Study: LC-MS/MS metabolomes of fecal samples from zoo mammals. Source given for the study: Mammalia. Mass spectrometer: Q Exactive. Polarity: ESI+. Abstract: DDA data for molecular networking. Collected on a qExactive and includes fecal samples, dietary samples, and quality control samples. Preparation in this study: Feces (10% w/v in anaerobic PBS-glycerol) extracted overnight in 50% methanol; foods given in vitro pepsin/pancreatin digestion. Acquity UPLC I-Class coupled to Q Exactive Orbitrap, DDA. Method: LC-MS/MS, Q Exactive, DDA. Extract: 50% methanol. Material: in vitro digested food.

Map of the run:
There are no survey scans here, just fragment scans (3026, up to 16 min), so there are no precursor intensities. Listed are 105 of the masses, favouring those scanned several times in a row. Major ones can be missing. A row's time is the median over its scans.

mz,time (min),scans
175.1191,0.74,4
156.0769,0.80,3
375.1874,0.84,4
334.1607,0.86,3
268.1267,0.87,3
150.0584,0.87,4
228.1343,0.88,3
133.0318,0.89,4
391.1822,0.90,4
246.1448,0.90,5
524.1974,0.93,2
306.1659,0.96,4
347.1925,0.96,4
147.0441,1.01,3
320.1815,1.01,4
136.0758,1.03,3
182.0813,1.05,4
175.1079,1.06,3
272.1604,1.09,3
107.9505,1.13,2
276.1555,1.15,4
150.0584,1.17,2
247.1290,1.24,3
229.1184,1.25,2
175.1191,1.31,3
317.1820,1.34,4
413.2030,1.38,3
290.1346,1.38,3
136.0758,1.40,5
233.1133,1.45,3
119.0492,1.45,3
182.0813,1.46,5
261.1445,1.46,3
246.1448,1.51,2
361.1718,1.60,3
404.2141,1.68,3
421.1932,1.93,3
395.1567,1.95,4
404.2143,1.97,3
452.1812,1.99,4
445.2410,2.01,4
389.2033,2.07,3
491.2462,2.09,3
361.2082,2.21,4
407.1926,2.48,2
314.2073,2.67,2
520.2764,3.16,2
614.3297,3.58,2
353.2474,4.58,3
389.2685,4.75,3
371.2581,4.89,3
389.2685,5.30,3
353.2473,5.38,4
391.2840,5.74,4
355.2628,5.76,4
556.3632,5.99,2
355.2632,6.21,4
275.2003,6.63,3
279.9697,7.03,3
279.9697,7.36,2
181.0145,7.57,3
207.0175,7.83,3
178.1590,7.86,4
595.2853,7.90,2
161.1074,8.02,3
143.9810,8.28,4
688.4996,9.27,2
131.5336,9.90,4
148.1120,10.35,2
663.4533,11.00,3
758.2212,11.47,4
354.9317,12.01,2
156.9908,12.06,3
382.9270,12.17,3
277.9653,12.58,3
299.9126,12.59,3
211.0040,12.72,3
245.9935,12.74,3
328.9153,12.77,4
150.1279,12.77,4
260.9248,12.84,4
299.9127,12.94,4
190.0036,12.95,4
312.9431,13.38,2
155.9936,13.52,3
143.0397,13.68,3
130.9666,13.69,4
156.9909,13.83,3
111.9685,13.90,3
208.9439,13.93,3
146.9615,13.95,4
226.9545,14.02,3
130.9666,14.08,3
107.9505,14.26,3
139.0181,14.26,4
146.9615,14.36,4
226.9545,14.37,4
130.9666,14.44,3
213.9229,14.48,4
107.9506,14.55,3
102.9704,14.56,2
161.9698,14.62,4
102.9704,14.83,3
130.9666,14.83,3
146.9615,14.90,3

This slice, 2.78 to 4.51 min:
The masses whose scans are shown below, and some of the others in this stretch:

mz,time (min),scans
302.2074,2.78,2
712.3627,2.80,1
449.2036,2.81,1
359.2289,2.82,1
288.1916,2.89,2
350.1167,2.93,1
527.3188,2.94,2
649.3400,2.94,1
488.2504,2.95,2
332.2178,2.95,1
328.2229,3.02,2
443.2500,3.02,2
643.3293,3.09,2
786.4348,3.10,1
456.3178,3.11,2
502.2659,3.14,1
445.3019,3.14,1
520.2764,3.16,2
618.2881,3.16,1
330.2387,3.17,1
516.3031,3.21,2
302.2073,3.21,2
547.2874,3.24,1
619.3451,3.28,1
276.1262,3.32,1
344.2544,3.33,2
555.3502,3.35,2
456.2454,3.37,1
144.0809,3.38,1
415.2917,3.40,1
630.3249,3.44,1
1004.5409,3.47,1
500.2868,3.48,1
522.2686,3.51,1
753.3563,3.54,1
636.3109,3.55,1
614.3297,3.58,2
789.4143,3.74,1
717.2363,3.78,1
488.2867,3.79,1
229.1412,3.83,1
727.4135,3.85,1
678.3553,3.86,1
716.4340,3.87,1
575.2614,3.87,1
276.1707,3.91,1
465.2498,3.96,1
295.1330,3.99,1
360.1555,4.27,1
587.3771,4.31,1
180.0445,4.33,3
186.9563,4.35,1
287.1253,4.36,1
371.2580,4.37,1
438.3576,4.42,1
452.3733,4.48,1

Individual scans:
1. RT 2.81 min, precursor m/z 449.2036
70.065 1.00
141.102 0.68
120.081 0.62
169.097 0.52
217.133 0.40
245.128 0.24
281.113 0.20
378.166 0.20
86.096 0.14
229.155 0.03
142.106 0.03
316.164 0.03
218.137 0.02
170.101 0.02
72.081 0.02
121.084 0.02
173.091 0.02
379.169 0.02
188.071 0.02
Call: C21H29N4O7+; most likely C21H28N4O7 as [M+H]+. No structure assigned. (p = 1.00). Likely class: Polypeptides.
Chance of each structure for C21H28N4O7 [M+H]+:
  22% CC(N)C(=O)N1CCCC1C(=O)NC(Cc1ccccc1)C(=O)NC(CC(=O)O)C(=O)O (in silico)
  78% something else
Assigned peaks:
  378.166 = C18H24N3O6+ loss of C3H5NO
  281.113 = C13H17N2O5+
  245.128 = C14H17N2O2+
  217.133 = C13H17N2O+
  169.097 = C8H13N2O2+
  141.102 = C7H13N2O+
  120.081 = C8H10N+
  86.096 = C5H12N+
  70.065 = C4H8N+

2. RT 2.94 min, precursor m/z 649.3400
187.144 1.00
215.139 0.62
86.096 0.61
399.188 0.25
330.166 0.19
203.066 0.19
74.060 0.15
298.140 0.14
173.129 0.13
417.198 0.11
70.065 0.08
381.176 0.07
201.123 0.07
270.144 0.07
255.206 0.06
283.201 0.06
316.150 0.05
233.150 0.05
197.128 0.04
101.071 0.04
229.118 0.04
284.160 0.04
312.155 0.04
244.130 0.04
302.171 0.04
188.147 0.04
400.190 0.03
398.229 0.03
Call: C27H49N6O12+; most likely C27H48N6O12 as [M+H]+. No structure assigned. (p = 0.99).
Assigned peaks:
  399.188 = C17H27N4O7+
  330.166 = C14H24N3O6+
  316.150 = C13H22N3O6+
  298.140 = C13H20N3O5+
  283.201 = C15H27N2O3+
  270.144 = C12H20N3O4+
  255.206 = C14H27N2O2+
  215.139 = C10H19N2O3+
  203.066 = C7H11N2O5+
  201.123 = C9H17N2O3+
  197.128 = C10H17N2O2+
  187.144 = C9H19N2O2+
  173.129 = C8H17N2O2+
  101.071 = C4H9N2O+
  86.096 = C5H12N+
  74.060 = C3H8NO+
  70.065 = C4H8N+

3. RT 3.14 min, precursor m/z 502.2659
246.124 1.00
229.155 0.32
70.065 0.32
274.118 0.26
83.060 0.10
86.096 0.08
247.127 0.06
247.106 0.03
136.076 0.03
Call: The ion is C25H36N5O6+. (p = 0.95).
Assigned peaks:
  274.118 = C14H16N3O3+
  246.124 = C13H16N3O2+
  229.155 = C11H21N2O3+
  86.096 = C5H12N+
  83.060 = C4H7N2+
  70.065 = C4H8N+

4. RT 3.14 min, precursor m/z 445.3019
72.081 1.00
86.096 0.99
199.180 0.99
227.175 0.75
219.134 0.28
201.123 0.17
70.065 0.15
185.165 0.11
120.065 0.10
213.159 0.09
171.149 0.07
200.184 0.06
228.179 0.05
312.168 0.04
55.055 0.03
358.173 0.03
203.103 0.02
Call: C21H41N4O6+; most likely C21H40N4O6 as [M+H]+. No structure assigned. (p = 0.97). Likely class: Polypeptides.
Assigned peaks:
  227.175 = C12H23N2O2+
  219.134 = C9H19N2O4+
  213.159 = C11H21N2O2+
  201.123 = C9H17N2O3+
  199.180 = C11H23N2O+
  185.165 = C10H21N2O+
  171.149 = C9H19N2O+
  120.065 = C4H10NO3+
  86.096 = C5H12N+
  72.081 = C4H10N+
  70.065 = C4H8N+

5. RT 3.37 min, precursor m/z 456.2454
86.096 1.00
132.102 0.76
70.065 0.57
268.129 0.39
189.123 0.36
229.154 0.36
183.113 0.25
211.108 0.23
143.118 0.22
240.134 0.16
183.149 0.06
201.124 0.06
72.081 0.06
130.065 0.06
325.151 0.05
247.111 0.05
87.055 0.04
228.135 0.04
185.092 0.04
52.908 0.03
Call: The ion is C20H34N5O7+. (p = 0.94).
Assigned peaks:
  325.151 = C14H21N4O5+
  268.129 = C12H18N3O4+
  240.134 = C11H18N3O3+
  229.154 = C11H21N2O3+
  228.135 = C10H18N3O3+
  211.108 = C10H15N2O3+
  201.124 = C9H17N2O3+
  189.123 = C8H17N2O3+
  185.092 = C8H13N2O3+
  183.149 = C10H19N2O+
  183.113 = C9H15N2O2+
  143.118 = C7H15N2O+
  132.102 = C6H14NO2+
  130.065 = C9H8N+
  87.055 = C3H7N2O+
  86.096 = C5H12N+
  72.081 = C4H10N+
  70.065 = C4H8N+

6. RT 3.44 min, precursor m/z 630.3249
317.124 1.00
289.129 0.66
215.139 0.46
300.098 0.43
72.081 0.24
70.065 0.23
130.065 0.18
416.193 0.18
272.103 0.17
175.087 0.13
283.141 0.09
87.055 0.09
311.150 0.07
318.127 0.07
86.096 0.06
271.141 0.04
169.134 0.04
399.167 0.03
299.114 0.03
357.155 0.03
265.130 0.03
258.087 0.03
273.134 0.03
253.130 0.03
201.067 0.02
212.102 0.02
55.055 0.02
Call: C30H44N7O8+; most likely C30H43N7O8 as [M+H]+. No structure assigned. (p = 0.90).
Assigned peaks:
  416.193 = C20H26N5O5+
  311.150 = C17H19N4O2+
  300.098 = C15H14N3O4+
  289.129 = C14H17N4O3+
  283.141 = C12H19N4O4+
  272.103 = C14H14N3O3+
  215.139 = C10H19N2O3+
  175.087 = C10H11N2O+
  130.065 = C9H8N+
  87.055 = C3H7N2O+
  86.096 = C5H12N+
  72.081 = C4H10N+
  70.065 = C4H8N+

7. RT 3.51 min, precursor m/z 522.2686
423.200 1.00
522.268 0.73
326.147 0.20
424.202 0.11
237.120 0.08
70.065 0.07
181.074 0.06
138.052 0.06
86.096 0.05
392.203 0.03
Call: C26H37N5NaO5+; most likely C26H37N5O5 as [M+Na]+. No structure assigned. (p = 0.99).
Chance of each structure for C26H37N5O5 [M+Na]+:
  22% CC(C)C(NC(=O)C1CCCN1C(=O)C(NC(=O)C(N)Cc1c[nH]c2ccccc12)C(C)C)C(=O)O (in silico)
  78% something else
Assigned peaks:
  522.268 = precursor
  423.200 = C21H28N4NaO4+ loss of C5H9NO
  326.147 = C16H21N3NaO3+
  237.120 = C10H18N2NaO3+
  181.074 = C10H10N2Na+
  138.052 = C5H9NNaO2+
  86.096 = C5H12N+
  70.065 = C4H8N+

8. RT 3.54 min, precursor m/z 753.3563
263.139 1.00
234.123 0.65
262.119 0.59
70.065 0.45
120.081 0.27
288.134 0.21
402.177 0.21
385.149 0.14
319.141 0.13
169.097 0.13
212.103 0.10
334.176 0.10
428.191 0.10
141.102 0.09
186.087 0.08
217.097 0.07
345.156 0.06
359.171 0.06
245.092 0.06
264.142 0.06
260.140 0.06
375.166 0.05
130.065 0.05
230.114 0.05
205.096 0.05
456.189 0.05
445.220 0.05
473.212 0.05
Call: C36H49N8O10+; most likely C36H48N8O10 as [M+H]+. No structure assigned. (p = 0.96).
Chance of each structure for C36H48N8O10 [M+H]+:
  18% CC(NC(=O)C(NC(=O)CNC(=O)C(Cc1ccccc1)NC(=O)C(N)CC(N)=O)C(C)O)C(=O)N1CCCC1C(=O)NC(Cc1ccccc1)C(=O)O (in silico)
  82% something else
Assigned peaks:
  428.191 = C20H30NO9+
  385.149 = C18H25O9+
  345.156 = C17H21N4O4+
  334.176 = C17H24N3O4+
  319.141 = C16H15N8+
  288.134 = C15H18N3O3+
  263.139 = C14H19N2O3+
  262.119 = C13H16N3O3+
  260.140 = C14H18N3O2+
  245.092 = C13H13N2O3+
  234.123 = C12H16N3O2+
  230.114 = C9H16N3O4+
  217.097 = C12H13N2O2+
  212.103 = C9H14N3O3+
  186.087 = C7H12N3O3+
  169.097 = C8H13N2O2+
  141.102 = C7H13N2O+
  130.065 = C9H8N+
  120.081 = C8H10N+
  70.065 = C4H8N+

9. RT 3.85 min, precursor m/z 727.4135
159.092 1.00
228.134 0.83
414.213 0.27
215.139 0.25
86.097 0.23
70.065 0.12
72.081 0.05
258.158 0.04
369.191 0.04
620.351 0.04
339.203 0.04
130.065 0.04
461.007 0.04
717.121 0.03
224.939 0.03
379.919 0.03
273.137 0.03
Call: C36H55N8O8+; most likely C36H54N8O8 as [M+H]+. No structure assigned. (p = 0.99).
Assigned peaks:
  228.134 = C10H18N3O3+
  215.139 = C10H19N2O3+
  159.092 = C10H11N2+
  86.097 = C5H12N+
  72.081 = C4H10N+
  70.065 = C4H8N+

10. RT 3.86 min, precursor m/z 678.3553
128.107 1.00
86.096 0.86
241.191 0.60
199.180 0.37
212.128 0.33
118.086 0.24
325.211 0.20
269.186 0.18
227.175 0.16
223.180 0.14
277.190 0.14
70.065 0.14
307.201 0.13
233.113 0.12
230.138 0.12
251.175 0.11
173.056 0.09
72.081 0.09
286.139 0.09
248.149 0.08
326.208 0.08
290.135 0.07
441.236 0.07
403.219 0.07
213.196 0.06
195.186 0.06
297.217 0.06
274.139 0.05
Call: C29H52N5O13+; most likely C29H51N5O13 as [M+H]+. No structure assigned. (p = 0.98).
Assigned peaks:
  403.219 = C17H31N4O7+
  326.208 = C16H28N3O4+
  325.211 = C17H29N2O4+
  307.201 = C17H27N2O3+
  297.217 = C16H29N2O3+
  290.135 = C11H20N3O6+
  286.139 = C12H20N3O5+
  277.190 = C16H25N2O2+
  274.139 = C11H20N3O5+
  269.186 = C14H25N2O3+
  251.175 = C14H23N2O2+
  248.149 = C11H22NO5+
  241.191 = C13H25N2O2+
  233.113 = C9H17N2O5+
  230.138 = C11H20NO4+
  227.175 = C12H23N2O2+
  223.180 = C13H23N2O+
  213.196 = C12H25N2O+
  212.128 = C11H18NO3+
  199.180 = C11H23N2O+
  195.186 = C12H23N2+
  173.056 = C6H9N2O4+
  128.107 = C7H14NO+
  118.086 = C5H12NO2+
  86.096 = C5H12N+
  72.081 = C4H10N+
  70.065 = C4H8N+

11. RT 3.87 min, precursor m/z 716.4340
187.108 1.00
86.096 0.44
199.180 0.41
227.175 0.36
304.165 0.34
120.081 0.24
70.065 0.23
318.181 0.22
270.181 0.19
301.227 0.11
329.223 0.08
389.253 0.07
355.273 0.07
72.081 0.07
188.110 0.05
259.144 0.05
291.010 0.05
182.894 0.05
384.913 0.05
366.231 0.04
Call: Tentative formulas, best first: C35H62N3O12+ 0.08.

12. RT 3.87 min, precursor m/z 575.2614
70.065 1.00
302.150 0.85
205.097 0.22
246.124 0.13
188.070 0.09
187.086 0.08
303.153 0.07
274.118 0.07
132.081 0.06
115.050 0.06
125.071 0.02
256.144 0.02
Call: The ion is C30H35N6O6+. (p = 0.98).
Assigned peaks:
  302.150 = C16H20N3O3+
  274.118 = C14H16N3O3+
  246.124 = C13H16N3O2+
  205.097 = C11H13N2O2+
  188.070 = C11H10NO2+
  187.086 = C11H11N2O+
  132.081 = C9H10N+
  115.050 = C4H7N2O2+
  70.065 = C4H8N+

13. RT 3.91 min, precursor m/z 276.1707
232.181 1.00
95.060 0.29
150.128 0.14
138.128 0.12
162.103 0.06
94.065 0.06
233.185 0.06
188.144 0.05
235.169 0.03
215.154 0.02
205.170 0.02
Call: The ion is C15H22N3O2+. (p = 0.95).
Chance of each structure for C15H21N3O2 [M+H]+:
  12% CCCCCc1cccn1C(Cc1cnc[nH]1)C(=O)O (in silico)
  88% something else
Assigned peaks:
  232.181 = C14H22N3+ loss of CO2
  188.144 = C13H18N+ loss of C2H4N2O2
  162.103 = C9H12N3+
  150.128 = C10H16N+
  138.128 = C9H16N+
  95.060 = C5H7N2+
  94.065 = C6H8N+

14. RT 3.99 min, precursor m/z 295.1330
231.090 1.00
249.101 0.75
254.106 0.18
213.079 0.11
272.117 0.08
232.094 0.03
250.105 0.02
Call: Ion formula probably C19H19O3+. May be an in-source fragment. Some main peaks are unassigned, so the spectrum may be mixed.

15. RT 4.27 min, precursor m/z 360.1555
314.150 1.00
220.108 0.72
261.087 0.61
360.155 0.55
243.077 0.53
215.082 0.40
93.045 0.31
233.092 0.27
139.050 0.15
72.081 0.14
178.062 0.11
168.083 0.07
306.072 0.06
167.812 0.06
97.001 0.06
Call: C18H22N3O5+; most likely C18H21N3O5 as [M+H]+. No structure assigned. (p = 0.98).
Assigned peaks:
  360.155 = precursor
  314.150 = C17H20N3O3+ loss of CH2O2
  261.087 = C13H13N2O4+ loss of C5H9NO
  243.077 = C13H11N2O3+
  233.092 = C12H13N2O3+
  220.108 = C11H14N3O2+
  215.082 = C12H11N2O2+
  139.050 = C6H7N2O2+
  93.045 = C5H5N2+
  72.081 = C4H10N+

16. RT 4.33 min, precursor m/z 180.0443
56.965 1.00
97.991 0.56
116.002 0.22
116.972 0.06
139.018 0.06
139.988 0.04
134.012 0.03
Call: Probably not a sample metabolite as such: calcium adduct ion, CaC6H10N3O+. (p = 0.94)

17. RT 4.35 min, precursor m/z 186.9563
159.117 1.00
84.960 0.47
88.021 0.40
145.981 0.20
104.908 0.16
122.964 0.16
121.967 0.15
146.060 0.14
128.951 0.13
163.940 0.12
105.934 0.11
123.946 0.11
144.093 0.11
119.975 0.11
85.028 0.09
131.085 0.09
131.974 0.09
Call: Reads as inorganic or metal-containing ion. A better scan would help confirm this. (p = 0.78)

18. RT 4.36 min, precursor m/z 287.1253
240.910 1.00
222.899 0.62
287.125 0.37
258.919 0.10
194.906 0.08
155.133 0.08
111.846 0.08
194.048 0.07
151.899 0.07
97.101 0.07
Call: The ion is C15H20NaO4+. This ion alone may not settle the call. Some main peaks are unassigned, so the spectrum may be mixed.

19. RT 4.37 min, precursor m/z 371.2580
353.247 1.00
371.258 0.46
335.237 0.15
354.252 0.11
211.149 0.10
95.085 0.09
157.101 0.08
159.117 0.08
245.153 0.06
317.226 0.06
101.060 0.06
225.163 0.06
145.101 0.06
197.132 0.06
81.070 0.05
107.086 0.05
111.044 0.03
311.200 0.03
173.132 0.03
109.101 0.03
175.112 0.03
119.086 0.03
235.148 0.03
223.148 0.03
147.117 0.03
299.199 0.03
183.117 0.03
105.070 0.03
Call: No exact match. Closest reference: Cygnocholic acid, CC(CCC(=O)O)C1CC(O)C2C3C(O)CC4CC(O)CCC4(C)C3CCC12C ([M+H-2H2O]+ 373.2737), shifted by -2.0157 (-H2). (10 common, 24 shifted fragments) That gives C24H35O3+. The scaffold is a hypothesis.
Assigned peaks:
  371.258 = precursor
  353.247 = C24H33O2+ loss of H2O
  335.237 = C24H31O+ loss of 2 H2O
  317.226 = C24H29+ loss of 3 H2O
  311.200 = C21H27O2+ loss of C3H8O
  245.153 = C16H21O2+
  225.163 = C17H21+
  211.149 = C16H19+
  197.132 = C15H17+
  183.117 = C14H15+
  175.112 = C12H15O+
  173.132 = C13H17+
  159.117 = C12H15+
  157.101 = C12H13+
  147.117 = C11H15+
  145.101 = C11H13+
  119.086 = C9H11+
  109.101 = C8H13+
  107.086 = C8H11+
  105.070 = C8H9+
  95.085 = C7H11+

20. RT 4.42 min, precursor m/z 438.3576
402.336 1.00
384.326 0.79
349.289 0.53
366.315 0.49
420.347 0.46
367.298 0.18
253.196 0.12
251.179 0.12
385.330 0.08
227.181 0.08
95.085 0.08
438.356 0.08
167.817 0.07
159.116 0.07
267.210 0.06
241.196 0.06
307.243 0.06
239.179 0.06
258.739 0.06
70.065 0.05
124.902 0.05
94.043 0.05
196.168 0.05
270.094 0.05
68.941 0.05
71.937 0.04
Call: C26H48NO4+; most likely C26H47NO4 as [M+H]+. No structure assigned. (p = 0.97).
Chance of each structure for C26H47NO4 [M+H]+:
  7% CC(CCC(O)CCN)C1CCC2C3C(O)CC4CC(O)CCC4(C)C3CC(O)C12C (in silico)
  5% CC(N)C(O)CCC(C)C1CCC2C3C(O)CC4CC(O)CCC4(C)C3CC(O)C12C (in silico)
  88% something else
Assigned peaks:
  438.356 = precursor
  420.347 = C26H46NO3+ loss of H2O
  402.336 = C26H44NO2+ loss of 2 H2O
  384.326 = C26H42NO+ loss of 3 H2O
  366.315 = C26H40N+
  349.289 = C26H37+
  307.243 = C23H31+
  239.179 = C18H23+
  159.116 = C12H15+
  95.085 = C7H11+
  70.065 = C4H8N+

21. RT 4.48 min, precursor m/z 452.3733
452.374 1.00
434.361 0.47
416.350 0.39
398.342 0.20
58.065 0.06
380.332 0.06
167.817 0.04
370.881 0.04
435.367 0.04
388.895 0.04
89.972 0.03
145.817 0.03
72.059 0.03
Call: The ion is C27H50NO4+.

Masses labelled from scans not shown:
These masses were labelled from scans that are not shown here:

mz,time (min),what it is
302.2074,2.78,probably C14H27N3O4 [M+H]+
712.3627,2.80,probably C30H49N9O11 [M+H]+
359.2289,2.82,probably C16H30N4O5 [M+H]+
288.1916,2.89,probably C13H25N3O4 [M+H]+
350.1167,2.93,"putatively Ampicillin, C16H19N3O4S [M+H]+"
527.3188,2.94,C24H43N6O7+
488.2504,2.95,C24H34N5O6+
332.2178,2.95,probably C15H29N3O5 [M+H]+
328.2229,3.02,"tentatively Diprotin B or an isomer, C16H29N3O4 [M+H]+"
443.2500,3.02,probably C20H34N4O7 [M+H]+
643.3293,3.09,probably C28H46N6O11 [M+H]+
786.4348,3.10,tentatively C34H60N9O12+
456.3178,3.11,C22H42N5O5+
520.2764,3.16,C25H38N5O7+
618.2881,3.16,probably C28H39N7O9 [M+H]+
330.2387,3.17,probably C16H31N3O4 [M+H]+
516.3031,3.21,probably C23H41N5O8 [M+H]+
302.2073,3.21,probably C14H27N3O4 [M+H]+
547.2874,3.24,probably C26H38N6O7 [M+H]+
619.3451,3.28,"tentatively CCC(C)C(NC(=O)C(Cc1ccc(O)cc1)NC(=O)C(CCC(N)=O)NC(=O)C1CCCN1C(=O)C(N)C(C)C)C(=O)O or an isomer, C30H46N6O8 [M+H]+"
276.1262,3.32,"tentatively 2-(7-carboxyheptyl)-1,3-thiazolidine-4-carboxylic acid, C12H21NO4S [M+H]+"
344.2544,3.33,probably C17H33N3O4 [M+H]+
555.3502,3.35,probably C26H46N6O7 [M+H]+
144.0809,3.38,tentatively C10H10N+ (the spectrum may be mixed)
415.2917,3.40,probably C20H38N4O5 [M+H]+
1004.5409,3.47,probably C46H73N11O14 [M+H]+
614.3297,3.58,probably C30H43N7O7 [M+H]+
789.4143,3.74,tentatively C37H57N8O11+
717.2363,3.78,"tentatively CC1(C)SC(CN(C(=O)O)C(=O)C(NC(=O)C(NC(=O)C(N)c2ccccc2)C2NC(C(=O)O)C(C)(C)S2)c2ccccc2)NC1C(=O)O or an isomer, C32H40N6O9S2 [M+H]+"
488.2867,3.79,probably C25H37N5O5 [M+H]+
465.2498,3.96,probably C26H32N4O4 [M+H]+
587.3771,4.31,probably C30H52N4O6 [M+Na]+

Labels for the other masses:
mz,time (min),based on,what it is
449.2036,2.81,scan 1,probably C21H28N4O7 [M+H]+
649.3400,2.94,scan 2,probably C27H48N6O12 [M+H]+
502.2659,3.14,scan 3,C25H36N5O6+
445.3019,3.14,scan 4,probably C21H40N4O6 [M+H]+
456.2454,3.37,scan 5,C20H34N5O7+
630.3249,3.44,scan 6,probably C30H43N7O8 [M+H]+
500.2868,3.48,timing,probably [M+H]+ of the molecule that gives 522.2686 (C26H37N5O5)
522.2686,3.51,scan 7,probably C26H37N5O5 [M+Na]+
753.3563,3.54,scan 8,probably C36H48N8O10 [M+H]+
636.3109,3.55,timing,probably [M+Na]+ of the molecule that gives 614.3297 (C30H43N7O7)
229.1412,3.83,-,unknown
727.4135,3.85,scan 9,probably C36H54N8O8 [M+H]+
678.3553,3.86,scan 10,probably C29H51N5O13 [M+H]+
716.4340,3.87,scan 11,unknown
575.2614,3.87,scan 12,C30H35N6O6+
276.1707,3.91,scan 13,C15H22N3O2+
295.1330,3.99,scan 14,tentatively C19H19O3+ (the spectrum may be mixed)
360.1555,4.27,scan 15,probably C18H21N3O5 [M+H]+
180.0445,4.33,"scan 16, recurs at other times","probably a calcium adduct ion (perhaps background, or a peak's tail)"
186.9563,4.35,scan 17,probably an inorganic or metal-containing ion
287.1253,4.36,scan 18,probably C15H20NaO4+ (the spectrum may be mixed)
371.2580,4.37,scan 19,C24H35O3+
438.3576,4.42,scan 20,probably C26H47NO4 [M+H]+
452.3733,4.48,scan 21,probably C27H50NO4+

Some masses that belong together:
- At 3.51 min, 2 masses probably come from one molecule, C26H37N5O5: 522.2686 [M+Na]+ and 500.2868 [M+H]+.
- At 3.58 min, 2 masses probably come from one molecule, C30H43N7O7: 614.3297 [M+H]+ and 636.3109 [M+Na]+.